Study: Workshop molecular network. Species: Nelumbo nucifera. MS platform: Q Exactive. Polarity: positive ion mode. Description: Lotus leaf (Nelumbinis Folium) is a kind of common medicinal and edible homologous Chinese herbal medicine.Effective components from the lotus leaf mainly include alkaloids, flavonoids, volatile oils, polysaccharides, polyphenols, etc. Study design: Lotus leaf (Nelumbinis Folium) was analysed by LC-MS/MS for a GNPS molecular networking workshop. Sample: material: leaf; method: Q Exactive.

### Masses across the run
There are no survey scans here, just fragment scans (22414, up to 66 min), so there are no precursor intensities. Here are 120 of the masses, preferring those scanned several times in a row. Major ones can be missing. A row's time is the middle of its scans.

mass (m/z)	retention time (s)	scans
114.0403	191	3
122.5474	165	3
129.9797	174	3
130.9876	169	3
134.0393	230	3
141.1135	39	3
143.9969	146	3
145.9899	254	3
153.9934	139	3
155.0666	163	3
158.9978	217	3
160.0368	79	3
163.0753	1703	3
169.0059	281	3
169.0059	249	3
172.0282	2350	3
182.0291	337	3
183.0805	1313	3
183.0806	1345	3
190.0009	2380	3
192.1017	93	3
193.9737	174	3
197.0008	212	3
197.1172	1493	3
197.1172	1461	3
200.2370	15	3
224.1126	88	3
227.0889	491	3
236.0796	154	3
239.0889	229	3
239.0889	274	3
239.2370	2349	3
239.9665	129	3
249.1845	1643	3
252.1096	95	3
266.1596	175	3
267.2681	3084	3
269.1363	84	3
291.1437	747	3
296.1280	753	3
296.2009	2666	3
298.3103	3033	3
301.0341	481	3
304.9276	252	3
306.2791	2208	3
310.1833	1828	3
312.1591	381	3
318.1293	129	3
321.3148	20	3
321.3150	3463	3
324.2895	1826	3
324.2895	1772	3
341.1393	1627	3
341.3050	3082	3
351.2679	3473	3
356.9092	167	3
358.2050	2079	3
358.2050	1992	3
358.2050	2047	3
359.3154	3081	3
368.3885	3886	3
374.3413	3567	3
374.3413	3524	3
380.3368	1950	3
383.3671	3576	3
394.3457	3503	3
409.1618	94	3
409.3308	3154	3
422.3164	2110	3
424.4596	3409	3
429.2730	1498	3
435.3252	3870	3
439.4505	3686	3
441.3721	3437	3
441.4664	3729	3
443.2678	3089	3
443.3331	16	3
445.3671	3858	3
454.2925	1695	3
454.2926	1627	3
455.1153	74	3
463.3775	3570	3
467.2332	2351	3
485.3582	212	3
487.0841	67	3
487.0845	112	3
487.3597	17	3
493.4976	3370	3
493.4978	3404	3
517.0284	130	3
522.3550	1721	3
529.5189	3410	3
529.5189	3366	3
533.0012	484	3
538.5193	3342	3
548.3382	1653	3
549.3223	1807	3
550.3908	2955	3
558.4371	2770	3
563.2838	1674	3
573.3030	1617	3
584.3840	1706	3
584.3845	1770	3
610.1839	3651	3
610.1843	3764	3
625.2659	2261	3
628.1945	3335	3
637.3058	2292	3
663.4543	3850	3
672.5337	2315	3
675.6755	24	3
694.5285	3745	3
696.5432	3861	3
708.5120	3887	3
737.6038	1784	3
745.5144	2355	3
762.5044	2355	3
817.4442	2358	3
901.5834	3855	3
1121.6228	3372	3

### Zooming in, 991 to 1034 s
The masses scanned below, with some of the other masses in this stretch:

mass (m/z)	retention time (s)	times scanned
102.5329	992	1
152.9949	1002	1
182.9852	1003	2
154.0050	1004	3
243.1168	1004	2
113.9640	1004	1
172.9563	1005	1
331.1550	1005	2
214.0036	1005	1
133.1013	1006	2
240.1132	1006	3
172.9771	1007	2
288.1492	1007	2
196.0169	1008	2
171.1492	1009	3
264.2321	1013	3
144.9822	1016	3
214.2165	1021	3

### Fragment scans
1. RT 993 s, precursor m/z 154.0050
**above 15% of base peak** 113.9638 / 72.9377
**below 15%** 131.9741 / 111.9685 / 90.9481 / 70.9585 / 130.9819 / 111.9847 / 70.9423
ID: Reads as inorganic or metal-containing ion.

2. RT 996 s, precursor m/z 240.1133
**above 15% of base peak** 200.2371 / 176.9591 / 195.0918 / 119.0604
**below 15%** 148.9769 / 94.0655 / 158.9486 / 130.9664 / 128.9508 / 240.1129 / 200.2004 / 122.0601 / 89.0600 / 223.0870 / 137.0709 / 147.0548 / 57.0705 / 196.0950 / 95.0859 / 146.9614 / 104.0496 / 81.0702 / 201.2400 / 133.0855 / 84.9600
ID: Ion C14H14N3O+, likely [M+H]+ of C14H13N3O; structure open. Much of the strong signal is not assigned to this ion.

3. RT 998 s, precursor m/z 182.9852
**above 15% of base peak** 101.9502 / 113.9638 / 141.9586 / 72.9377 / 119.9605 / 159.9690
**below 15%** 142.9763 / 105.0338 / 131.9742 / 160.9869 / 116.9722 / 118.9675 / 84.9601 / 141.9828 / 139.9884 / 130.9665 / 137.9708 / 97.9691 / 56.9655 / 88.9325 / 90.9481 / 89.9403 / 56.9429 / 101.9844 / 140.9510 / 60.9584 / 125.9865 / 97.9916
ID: Reads as inorganic or metal-containing ion.

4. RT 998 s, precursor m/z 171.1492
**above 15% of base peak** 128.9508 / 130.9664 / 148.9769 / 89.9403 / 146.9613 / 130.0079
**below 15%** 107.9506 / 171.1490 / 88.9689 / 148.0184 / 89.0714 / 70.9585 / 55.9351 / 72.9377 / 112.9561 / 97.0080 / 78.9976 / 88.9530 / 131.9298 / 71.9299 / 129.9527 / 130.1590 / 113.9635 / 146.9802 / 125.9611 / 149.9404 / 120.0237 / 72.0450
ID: Best ion formula, uncertain: C9H19N2O+. The call may need more than this one scan. Much of the strong signal is not assigned to this ion.

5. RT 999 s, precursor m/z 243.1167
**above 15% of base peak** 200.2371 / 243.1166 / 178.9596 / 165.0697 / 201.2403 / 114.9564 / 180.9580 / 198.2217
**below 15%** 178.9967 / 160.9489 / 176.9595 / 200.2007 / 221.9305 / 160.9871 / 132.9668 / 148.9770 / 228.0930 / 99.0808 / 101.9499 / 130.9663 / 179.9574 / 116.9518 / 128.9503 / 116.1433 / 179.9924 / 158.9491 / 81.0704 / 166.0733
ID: Ion formula C19H15+; adduct and structure open. A better scan would help confirm this. Much of the strong signal is not assigned to this ion.

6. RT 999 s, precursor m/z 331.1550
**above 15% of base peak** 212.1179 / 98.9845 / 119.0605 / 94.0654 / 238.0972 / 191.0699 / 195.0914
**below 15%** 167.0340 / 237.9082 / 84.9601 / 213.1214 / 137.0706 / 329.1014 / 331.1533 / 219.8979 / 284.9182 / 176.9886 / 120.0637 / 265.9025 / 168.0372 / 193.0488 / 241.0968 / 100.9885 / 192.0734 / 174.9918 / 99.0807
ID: Best ion formula, uncertain: C20H19N4O+. Class: Benzene and substituted derivatives.
Possible structures for C20H18N4O [M+H]+ (probability):
- 1-(N,N'-diphenylcarbamimidoyl)-3-phenylurea, O=C(NC(=Nc1ccccc1)Nc1ccccc1)Nc1ccccc1: 0.33
- other: 0.67
Assigned peaks:
- 94.0654: C6H8N+
- 119.0605: C7H7N2+
- 137.0706: C7H9N2O+ loss of C13H10N2
- 195.0914: C13H11N2+ loss of C7H8N2O
- 212.1179: C13H14N3+ loss of C7H5NO
- 238.0972: C14H12N3O+ loss of C6H7N
- 331.1533: C20H19N4O+ (precursor)

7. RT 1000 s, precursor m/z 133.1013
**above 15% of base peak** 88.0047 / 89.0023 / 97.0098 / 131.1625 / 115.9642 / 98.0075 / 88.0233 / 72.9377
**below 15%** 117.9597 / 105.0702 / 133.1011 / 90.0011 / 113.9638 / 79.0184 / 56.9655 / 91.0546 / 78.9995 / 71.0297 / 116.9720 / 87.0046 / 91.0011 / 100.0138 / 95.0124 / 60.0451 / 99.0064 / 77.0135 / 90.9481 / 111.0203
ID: Best ion formula, uncertain: C10H13+. The call may need more than this one scan. Much of the strong signal is not assigned to this ion.

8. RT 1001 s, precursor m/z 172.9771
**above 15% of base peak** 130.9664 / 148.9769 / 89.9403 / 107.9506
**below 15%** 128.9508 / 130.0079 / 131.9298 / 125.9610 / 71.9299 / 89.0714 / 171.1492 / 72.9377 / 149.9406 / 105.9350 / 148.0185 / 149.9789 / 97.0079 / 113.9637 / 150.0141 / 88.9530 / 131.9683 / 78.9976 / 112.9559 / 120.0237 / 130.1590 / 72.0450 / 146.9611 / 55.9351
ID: Reads as inorganic or metal-containing ion.

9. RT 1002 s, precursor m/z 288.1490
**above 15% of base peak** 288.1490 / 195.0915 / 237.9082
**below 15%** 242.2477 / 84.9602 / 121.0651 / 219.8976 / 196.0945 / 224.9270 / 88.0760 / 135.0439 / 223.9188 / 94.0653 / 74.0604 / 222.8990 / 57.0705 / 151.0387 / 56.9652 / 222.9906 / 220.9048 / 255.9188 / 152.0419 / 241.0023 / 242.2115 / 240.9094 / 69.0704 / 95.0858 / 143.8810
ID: Ion C19H18N3+, likely [M+H]+ of C19H17N3; structure open.

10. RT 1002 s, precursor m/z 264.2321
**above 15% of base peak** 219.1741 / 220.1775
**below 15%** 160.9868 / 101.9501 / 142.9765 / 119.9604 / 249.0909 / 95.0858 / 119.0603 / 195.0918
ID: Ion formula C17H30NO+; adduct and structure open. Class: Benzene and substituted derivatives.
Assigned peaks:
- 219.1741: C15H23O+ loss of C2H7N

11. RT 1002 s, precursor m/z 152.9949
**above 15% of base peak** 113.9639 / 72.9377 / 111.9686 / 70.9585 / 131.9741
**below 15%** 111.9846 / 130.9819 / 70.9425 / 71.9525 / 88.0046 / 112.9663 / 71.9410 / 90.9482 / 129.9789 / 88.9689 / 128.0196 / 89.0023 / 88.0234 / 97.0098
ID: Reads as inorganic or metal-containing ion.

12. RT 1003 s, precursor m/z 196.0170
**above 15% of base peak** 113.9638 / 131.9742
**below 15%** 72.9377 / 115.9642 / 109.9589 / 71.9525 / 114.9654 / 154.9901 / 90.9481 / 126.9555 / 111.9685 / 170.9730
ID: Reads as inorganic or metal-containing ion.

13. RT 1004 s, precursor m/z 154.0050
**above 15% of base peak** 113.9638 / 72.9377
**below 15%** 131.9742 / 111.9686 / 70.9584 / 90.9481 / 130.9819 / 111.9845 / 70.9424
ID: Reads as inorganic or metal-containing ion.

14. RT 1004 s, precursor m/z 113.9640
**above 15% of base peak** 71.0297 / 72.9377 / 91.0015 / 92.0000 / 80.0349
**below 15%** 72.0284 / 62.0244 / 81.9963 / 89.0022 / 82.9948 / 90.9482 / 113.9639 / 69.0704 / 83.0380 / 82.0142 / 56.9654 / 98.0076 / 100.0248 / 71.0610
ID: Reads as iron adduct ion (FeC2H4NO+). A better scan would help confirm this.

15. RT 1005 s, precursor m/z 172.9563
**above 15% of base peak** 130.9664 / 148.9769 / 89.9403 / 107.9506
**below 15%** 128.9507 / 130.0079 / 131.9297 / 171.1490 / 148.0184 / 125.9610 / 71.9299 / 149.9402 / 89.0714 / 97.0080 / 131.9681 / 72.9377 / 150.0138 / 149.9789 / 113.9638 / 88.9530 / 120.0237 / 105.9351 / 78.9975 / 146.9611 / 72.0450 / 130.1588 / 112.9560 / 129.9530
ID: Reads as inorganic or metal-containing ion.

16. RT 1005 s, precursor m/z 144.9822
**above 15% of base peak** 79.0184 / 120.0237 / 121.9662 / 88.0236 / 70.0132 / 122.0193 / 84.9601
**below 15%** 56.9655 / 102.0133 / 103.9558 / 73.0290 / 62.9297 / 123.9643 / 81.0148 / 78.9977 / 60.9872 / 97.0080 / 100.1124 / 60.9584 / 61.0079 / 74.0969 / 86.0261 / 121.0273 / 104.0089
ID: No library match. No confident formula. Mass differences fit C2H4O2 to 84.9601.

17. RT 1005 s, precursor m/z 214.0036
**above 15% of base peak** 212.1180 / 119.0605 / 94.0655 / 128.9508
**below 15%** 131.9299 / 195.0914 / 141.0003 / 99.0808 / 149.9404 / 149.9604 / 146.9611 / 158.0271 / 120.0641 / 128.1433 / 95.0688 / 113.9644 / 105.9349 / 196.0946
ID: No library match. No confident formula.

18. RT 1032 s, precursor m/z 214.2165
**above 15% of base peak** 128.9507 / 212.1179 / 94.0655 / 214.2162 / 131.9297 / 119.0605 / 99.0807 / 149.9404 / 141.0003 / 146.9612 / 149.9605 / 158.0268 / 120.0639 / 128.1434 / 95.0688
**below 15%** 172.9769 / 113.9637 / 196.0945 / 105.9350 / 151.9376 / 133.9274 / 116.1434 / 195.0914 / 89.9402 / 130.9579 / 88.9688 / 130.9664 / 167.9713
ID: Best ion formula, uncertain: C13H28NO+. Much of the strong signal is not assigned to this ion.

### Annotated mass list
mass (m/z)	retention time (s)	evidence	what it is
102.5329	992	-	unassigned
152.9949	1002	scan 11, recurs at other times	probably an inorganic or metal-containing ion (perhaps background, or a peak's tail)
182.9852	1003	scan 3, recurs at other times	probably an inorganic or metal-containing ion (perhaps background, or a peak's tail)
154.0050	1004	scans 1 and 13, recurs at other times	probably an inorganic or metal-containing ion (perhaps background, or a peak's tail)
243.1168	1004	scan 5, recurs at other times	probably C19H15+ (the spectrum may be mixed) (perhaps background, or a peak's tail)
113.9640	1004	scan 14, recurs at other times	probably an iron adduct ion (perhaps background, or a peak's tail)
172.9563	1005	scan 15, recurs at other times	probably an inorganic or metal-containing ion (perhaps background, or a peak's tail)
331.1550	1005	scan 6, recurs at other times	tentatively C20H19N4O+ (perhaps background, or a peak's tail)
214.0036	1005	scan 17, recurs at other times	unassigned (perhaps background, or a peak's tail)
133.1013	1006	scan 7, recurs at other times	tentatively C10H13+ (the spectrum may be mixed) (perhaps background, or a peak's tail)
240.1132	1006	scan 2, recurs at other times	probably C14H13N3O [M+H]+ (the spectrum may be mixed) (perhaps background, or a peak's tail)
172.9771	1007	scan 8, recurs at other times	probably an inorganic or metal-containing ion (perhaps background, or a peak's tail)
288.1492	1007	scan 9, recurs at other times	probably C19H17N3 [M+H]+ (perhaps background, or a peak's tail)
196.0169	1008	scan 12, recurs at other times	probably an inorganic or metal-containing ion (perhaps background, or a peak's tail)
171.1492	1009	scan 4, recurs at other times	tentatively C9H19N2O+ (the spectrum may be mixed) (perhaps background, or a peak's tail)
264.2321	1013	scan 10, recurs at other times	C17H30NO+ (perhaps background, or a peak's tail)
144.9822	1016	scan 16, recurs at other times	unassigned (perhaps background, or a peak's tail)
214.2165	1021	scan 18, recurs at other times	tentatively C13H28NO+ (the spectrum may be mixed) (perhaps background, or a peak's tail)